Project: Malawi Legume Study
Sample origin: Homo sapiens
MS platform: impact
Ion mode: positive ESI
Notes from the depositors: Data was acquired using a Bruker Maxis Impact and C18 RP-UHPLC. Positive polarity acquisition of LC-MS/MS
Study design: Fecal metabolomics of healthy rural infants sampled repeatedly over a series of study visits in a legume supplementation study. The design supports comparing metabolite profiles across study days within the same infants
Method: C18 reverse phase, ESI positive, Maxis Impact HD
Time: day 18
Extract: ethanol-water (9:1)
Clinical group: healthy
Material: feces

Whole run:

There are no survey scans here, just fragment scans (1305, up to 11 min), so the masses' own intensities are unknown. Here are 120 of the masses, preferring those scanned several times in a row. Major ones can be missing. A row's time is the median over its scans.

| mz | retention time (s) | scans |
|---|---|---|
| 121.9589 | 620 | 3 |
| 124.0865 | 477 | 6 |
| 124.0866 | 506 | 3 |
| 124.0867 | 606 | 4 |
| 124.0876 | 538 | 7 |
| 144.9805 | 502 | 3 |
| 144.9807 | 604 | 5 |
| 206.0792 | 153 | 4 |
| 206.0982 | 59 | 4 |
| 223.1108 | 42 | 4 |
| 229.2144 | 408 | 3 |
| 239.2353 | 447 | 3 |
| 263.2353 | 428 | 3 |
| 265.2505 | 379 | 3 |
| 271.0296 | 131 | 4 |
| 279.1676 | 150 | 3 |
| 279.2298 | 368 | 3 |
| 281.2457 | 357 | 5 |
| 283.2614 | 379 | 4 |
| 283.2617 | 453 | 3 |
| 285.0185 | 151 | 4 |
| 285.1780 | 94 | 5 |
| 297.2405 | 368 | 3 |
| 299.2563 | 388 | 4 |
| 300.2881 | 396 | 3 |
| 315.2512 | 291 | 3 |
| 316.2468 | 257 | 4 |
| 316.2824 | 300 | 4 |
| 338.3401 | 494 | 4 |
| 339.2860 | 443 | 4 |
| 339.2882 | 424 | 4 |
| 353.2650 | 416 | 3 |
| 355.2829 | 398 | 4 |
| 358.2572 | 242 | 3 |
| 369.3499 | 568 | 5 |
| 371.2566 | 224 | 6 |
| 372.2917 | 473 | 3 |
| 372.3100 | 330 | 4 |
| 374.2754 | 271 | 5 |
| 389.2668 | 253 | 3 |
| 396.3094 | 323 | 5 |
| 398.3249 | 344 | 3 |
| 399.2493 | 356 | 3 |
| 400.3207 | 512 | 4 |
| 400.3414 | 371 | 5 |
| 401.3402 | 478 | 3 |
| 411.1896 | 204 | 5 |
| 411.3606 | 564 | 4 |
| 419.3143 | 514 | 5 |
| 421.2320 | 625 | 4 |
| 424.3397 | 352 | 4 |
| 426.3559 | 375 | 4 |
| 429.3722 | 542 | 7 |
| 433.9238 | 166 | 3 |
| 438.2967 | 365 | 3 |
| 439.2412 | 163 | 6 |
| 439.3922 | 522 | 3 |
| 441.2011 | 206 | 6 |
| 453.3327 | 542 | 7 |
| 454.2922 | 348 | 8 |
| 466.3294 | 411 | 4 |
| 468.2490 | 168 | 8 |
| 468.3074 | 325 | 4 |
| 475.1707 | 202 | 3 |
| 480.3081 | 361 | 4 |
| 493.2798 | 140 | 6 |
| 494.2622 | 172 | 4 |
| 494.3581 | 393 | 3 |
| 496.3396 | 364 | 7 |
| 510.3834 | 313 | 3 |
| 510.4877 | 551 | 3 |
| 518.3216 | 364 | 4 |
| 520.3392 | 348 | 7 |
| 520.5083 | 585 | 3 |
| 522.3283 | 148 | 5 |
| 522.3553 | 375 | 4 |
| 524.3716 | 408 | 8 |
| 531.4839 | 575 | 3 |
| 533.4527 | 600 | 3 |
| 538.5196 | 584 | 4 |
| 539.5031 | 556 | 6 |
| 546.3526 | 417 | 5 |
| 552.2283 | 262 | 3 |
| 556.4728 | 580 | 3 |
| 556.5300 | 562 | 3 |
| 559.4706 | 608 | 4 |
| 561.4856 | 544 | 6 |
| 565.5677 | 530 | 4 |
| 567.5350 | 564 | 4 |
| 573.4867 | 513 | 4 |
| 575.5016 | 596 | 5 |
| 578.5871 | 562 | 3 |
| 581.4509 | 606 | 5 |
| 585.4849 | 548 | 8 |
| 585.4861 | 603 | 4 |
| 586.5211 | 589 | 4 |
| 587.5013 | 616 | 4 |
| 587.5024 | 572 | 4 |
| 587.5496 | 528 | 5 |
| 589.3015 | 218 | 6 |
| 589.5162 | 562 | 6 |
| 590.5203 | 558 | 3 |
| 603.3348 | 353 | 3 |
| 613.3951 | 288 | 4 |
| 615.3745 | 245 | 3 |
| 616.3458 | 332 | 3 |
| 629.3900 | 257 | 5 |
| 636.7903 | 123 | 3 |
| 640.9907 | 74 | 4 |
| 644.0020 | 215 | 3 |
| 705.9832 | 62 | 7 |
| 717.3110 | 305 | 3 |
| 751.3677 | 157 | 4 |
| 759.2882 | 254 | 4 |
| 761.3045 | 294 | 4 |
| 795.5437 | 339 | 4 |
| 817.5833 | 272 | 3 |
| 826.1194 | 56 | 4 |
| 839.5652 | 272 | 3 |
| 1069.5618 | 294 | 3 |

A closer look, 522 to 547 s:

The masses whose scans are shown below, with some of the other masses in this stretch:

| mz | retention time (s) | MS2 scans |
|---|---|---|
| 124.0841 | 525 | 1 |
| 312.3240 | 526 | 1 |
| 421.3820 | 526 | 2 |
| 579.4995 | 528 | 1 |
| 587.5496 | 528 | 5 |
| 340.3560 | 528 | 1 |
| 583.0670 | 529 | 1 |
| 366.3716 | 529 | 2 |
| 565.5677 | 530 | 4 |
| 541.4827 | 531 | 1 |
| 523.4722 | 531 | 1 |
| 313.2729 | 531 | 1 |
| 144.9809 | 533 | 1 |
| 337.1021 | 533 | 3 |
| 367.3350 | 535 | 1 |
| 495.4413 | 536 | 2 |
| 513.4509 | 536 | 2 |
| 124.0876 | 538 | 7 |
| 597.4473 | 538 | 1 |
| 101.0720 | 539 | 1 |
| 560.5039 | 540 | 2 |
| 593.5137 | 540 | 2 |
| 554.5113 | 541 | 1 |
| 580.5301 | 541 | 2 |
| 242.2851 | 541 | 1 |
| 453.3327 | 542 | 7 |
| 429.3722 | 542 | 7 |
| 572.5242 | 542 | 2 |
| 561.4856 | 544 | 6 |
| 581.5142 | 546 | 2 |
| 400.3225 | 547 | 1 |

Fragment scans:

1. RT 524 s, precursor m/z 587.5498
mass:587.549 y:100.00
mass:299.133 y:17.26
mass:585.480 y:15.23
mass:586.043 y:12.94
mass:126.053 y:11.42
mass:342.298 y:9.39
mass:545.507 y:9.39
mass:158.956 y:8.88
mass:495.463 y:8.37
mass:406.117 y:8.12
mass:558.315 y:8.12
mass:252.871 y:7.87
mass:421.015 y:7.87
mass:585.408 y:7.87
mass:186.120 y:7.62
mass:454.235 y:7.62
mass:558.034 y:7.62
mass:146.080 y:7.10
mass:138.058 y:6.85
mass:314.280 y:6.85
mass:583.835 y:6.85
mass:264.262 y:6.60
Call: Tentative composition C36H72N2NaO2+. Another ion of the same compound would help confirm this.

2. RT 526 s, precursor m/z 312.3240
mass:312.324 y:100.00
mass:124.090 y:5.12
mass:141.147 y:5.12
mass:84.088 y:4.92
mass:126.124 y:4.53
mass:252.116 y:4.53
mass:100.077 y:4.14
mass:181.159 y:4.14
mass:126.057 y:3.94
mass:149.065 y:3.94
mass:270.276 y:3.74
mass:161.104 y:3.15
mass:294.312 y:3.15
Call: Tentative composition C20H42NO+. This scan alone may not settle the call.

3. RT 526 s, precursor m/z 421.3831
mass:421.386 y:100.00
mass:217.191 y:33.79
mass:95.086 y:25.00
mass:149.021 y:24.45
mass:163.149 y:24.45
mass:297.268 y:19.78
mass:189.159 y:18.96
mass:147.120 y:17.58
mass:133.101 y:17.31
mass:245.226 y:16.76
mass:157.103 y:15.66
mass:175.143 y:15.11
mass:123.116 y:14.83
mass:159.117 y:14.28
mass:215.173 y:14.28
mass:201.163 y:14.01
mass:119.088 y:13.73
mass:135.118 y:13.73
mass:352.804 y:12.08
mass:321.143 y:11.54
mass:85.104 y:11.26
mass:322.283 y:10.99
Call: By mass alone: 163.149 C12H19+, 159.117 C12H15+, 133.101 C10H13+, 123.116 C9H15+, 95.086 C7H11+. No confident formula. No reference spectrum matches.

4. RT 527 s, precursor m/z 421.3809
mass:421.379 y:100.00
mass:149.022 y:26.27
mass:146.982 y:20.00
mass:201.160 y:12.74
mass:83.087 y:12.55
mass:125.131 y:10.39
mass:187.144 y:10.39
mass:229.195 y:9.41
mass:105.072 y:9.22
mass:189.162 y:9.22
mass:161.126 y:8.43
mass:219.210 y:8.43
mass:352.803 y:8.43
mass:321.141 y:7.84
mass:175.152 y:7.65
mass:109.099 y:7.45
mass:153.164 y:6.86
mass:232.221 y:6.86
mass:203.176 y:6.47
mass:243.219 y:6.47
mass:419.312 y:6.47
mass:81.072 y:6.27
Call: Tentative composition C31H49+. This scan alone may not settle the call.

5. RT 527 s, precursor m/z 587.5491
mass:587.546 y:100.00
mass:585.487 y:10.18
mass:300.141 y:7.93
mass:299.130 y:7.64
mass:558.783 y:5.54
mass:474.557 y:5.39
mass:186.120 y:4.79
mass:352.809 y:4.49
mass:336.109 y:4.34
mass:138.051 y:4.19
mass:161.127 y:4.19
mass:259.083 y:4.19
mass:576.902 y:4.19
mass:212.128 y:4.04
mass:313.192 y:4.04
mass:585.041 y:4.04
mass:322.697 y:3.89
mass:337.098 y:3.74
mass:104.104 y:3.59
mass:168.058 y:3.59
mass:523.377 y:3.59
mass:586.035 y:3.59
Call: Tentative composition C36H72N2NaO2+. Another ion of the same compound would help confirm this.

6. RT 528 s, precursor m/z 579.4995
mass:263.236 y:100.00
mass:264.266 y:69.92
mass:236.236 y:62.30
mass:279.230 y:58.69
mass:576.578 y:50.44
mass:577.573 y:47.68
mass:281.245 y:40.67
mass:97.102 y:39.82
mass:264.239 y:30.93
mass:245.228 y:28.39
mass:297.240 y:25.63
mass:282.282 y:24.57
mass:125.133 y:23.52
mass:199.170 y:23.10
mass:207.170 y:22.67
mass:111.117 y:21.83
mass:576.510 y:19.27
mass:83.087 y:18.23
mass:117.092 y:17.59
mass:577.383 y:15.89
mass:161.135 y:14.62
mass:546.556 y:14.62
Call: Tentative composition C36H67O5+. Much of the strong signal is not assigned to this ion.

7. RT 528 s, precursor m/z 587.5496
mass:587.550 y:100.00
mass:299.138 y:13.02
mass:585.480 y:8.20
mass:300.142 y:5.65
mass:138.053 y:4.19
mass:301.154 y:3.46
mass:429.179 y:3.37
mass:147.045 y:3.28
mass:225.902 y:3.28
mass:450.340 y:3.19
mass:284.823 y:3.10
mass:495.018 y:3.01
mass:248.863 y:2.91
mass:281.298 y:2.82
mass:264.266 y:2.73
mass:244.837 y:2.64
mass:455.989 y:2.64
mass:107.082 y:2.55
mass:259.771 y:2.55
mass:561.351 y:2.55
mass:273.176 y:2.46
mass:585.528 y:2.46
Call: Tentative composition C36H72N2NaO2+. Another ion of the same compound would help confirm this.

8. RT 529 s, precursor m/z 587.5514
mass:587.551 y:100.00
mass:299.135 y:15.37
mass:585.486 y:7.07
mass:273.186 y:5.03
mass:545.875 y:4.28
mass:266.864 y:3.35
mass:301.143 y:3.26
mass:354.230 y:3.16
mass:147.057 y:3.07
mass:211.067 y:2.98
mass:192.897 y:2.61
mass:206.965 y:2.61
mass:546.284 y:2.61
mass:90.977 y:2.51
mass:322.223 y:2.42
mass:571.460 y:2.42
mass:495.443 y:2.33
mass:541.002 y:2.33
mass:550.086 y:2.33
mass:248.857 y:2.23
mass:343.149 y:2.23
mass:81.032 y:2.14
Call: Tentative composition C36H72N2NaO2+. Another ion of the same compound would help confirm this.

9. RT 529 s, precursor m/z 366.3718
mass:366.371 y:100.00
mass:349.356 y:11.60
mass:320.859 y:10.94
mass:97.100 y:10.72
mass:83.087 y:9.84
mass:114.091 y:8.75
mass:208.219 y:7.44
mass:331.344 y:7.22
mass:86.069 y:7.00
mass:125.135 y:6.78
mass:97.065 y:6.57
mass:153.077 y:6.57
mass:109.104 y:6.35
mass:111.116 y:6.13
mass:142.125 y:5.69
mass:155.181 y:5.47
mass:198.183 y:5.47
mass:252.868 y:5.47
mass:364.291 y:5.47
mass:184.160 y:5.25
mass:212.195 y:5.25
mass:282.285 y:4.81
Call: Tentative composition C24H48NO+. This scan alone may not settle the call.

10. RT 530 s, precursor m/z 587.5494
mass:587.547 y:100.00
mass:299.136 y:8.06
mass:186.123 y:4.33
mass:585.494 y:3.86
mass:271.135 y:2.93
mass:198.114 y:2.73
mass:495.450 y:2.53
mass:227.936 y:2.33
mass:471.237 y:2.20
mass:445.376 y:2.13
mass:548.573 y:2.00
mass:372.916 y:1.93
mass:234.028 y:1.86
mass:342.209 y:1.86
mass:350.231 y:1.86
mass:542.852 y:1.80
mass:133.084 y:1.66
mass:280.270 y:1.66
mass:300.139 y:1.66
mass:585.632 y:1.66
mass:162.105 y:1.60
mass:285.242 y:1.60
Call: Tentative composition C36H72N2NaO2+. Another ion of the same compound would help confirm this.

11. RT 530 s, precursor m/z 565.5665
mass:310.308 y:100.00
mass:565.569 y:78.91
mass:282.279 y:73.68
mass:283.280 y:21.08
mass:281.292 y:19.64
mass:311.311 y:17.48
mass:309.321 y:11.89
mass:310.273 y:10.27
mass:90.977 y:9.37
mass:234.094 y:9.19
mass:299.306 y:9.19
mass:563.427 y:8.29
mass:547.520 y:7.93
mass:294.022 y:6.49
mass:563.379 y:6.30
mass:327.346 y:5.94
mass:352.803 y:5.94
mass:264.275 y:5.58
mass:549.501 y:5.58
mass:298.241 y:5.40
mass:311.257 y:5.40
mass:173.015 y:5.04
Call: Tentative composition C36H73N2O2+.
Fragment ions:
- m/z 565.569 precursor
- m/z 310.308 C20H40NO+
- m/z 310.273 C19H36NO2+
- m/z 299.306 C18H39N2O+
- m/z 282.279 C18H36NO+
- m/z 281.292 C18H37N2+
Candidates for C36H72N2O2 [M+H]+, with the chance of each:
- 32% N-[2-(hexadecanoylamino)ethyl]octadecanamide, CCCCCCCCCCCCCCCCCC(=O)NCCNC(=O)CCCCCCCCCCCCCCC
- 8% N-[4-(hexadecanoylamino)butyl]hexadecanamide, CCCCCCCCCCCCCCCC(=O)NCCCCNC(=O)CCCCCCCCCCCCCCC
- 60% something else

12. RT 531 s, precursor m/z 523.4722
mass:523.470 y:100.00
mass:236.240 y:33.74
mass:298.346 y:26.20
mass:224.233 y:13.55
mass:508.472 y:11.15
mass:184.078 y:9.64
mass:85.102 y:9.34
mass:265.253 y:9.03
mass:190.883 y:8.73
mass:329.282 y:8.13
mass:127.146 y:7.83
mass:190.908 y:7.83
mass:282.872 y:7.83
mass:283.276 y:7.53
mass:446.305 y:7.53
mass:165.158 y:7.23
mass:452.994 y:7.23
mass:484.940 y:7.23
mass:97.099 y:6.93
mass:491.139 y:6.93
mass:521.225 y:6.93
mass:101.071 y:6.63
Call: By mass alone: 101.071 C4H9N2O+, 85.102 C6H13+. No confident formula. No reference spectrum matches.

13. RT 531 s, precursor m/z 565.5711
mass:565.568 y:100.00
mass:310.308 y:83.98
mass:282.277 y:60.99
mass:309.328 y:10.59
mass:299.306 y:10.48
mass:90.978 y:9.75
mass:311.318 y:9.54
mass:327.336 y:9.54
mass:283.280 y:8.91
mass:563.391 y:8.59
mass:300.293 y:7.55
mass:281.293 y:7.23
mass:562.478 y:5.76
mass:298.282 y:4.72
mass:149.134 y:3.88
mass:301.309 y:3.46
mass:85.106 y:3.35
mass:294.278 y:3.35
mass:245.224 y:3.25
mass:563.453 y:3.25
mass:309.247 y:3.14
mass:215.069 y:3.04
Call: [M+H]+ of C36H72N2O2; probably N-[2-(hexadecanoylamino)ethyl]octadecanamide, CCCCCCCCCCCCCCCCCC(=O)NCCNC(=O)CCCCCCCCCCCCCCC or a near isomer. Class: Fatty Acyls. This scan alone may not settle the call.
Fragment ions:
- m/z 565.568 precursor
- m/z 327.336 C20H43N2O+
- m/z 310.308 C20H40NO+
- m/z 309.328 C20H41N2+
- m/z 299.306 C18H39N2O+
- m/z 282.277 C18H36NO+
- m/z 281.293 C18H37N2+

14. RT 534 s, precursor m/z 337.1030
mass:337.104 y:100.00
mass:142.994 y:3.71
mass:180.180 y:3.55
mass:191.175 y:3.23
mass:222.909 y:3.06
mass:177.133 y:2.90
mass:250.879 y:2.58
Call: Tentative composition C18H18NaO5+. This scan alone may not settle the call.

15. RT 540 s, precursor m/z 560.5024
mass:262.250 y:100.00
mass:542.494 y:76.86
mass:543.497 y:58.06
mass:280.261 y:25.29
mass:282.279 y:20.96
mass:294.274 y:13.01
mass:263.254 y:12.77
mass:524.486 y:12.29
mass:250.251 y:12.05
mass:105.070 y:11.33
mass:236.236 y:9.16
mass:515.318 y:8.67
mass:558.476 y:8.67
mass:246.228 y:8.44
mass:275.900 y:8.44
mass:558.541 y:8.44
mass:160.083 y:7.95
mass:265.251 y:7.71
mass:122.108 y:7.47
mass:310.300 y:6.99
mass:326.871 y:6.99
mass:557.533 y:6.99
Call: Composition C36H66NO3+; not identified further.
Fragment ions:
- m/z 542.494 C36H64NO2+ (loss of H2O)
- m/z 282.279 C18H36NO+
- m/z 280.261 C18H34NO+
- m/z 265.251 C18H33O+
- m/z 250.251 C17H32N+
- m/z 236.236 C16H30N+
- m/z 105.070 C8H9+

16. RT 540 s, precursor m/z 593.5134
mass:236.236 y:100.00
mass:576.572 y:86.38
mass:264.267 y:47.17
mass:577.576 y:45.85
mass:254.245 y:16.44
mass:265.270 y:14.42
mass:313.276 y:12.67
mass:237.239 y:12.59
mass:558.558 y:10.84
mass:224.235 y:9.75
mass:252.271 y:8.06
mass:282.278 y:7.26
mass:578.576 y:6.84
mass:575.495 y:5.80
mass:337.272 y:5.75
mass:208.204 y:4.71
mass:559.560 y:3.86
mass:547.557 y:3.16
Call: Composition C37H69O5+; not identified further. This scan alone may not settle the call. Much of the strong signal is not assigned to this ion.

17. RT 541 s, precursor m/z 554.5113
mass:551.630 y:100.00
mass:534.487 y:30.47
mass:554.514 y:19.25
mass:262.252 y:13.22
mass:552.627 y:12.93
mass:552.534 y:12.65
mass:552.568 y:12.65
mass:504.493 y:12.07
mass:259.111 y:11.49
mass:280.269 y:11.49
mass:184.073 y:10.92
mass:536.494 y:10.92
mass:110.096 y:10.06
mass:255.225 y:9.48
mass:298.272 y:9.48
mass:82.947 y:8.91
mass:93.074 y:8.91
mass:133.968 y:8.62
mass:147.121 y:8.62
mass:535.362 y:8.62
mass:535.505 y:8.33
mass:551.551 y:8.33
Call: Composition C34H68NO4+; not identified further. This scan alone may not settle the call.

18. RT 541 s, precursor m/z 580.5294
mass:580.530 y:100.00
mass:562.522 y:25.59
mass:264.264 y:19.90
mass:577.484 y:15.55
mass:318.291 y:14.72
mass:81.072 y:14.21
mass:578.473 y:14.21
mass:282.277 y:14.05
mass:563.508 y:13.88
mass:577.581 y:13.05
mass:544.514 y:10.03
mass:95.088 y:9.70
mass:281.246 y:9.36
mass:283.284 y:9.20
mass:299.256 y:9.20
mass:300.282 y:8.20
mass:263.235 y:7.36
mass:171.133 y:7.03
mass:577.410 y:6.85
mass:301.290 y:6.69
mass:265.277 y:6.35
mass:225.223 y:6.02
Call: Tentative composition C36H70NO4+.

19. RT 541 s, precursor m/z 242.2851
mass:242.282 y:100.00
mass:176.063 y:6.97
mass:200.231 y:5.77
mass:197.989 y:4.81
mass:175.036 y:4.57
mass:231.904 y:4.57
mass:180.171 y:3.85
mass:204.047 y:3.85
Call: Tentative composition C16H36N+.

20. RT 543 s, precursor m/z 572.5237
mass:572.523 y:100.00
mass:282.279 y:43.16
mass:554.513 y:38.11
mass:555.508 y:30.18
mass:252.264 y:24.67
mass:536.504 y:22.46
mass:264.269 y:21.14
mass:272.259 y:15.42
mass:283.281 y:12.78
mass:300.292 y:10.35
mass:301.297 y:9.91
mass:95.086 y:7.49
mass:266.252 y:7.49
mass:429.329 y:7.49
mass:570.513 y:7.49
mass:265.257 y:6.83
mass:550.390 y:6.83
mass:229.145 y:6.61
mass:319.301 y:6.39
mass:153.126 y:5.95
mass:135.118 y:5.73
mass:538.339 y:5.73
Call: Ion C34H70NO5+, likely [M+H]+ of C34H69NO5; structure open.

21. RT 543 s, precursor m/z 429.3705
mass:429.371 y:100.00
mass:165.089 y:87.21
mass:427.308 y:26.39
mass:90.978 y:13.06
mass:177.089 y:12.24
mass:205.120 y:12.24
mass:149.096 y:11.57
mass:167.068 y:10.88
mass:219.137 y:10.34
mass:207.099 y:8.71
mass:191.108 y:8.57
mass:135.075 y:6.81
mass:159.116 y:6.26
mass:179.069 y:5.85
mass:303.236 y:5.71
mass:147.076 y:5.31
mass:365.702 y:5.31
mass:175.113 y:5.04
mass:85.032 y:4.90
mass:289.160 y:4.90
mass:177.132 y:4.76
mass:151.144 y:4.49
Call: Tentative composition C29H49O2+.

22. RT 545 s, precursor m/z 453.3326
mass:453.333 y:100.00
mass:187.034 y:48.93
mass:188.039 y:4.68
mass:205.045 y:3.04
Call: Tentative composition C30H45O3+. This scan alone may not settle the call.

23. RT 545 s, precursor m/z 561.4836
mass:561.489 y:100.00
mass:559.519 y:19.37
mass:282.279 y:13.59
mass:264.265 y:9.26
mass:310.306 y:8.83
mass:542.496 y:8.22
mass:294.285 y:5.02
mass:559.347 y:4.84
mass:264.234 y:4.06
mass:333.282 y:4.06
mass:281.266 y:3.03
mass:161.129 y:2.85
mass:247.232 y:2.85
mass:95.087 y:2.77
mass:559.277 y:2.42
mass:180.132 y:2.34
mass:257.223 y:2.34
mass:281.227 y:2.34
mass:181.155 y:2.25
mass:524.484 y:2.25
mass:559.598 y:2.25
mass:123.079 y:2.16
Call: Tentative composition C34H66NaO4+. Another ion of the same compound would help confirm this.

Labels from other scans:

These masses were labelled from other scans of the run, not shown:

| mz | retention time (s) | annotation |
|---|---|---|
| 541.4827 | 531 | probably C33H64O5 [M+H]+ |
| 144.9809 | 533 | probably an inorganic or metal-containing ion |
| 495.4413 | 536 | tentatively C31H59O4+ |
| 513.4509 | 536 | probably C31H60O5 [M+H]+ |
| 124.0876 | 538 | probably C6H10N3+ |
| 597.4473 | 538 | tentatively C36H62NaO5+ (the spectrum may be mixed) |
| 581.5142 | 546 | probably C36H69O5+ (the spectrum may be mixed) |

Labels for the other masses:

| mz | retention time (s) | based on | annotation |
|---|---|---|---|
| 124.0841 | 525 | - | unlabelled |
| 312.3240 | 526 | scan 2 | tentatively C20H42NO+ |
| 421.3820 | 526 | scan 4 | tentatively C31H49+ |
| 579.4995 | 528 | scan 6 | tentatively C36H67O5+ (the spectrum may be mixed) |
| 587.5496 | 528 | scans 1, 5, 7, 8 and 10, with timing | probably [M+Na]+ of the molecule that gives 565.5677 (likely N-[2-(hexadecanoylamino)ethyl]octadecanamide or an isomer), usually a lab contaminant |
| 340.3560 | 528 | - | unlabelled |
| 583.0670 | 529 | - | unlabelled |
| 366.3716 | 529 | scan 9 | tentatively C24H48NO+ |
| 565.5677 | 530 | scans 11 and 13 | likely N-[2-(hexadecanoylamino)ethyl]octadecanamide or an isomer, C36H72N2O2 [M+H]+, usually a lab contaminant |
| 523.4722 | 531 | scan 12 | unlabelled |
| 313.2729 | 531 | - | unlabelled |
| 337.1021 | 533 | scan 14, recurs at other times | tentatively C18H18NaO5+ (perhaps background, or a peak's tail) |
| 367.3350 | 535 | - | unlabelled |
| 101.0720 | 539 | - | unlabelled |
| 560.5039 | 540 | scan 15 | C36H66NO3+ |
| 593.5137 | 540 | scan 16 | probably C37H69O5+ (the spectrum may be mixed) |
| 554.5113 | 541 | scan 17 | probably C34H68NO4+ |
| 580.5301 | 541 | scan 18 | tentatively C36H70NO4+ |
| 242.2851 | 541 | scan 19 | tentatively C16H36N+ |
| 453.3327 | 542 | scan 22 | tentatively C30H45O3+ |
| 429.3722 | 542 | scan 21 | tentatively C29H49O2+ |
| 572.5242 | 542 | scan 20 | probably C34H69NO5 [M+H]+ |
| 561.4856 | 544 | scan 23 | tentatively C34H66NaO4+ |
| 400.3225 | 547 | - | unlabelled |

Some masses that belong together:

- At 530 s, 2 masses probably come from one molecule, likely N-[2-(hexadecanoylamino)ethyl]octadecanamide or an isomer (C36H72N2O2), usually a lab contaminant: 565.5677 [M+H]+ and 587.5496 [M+Na]+.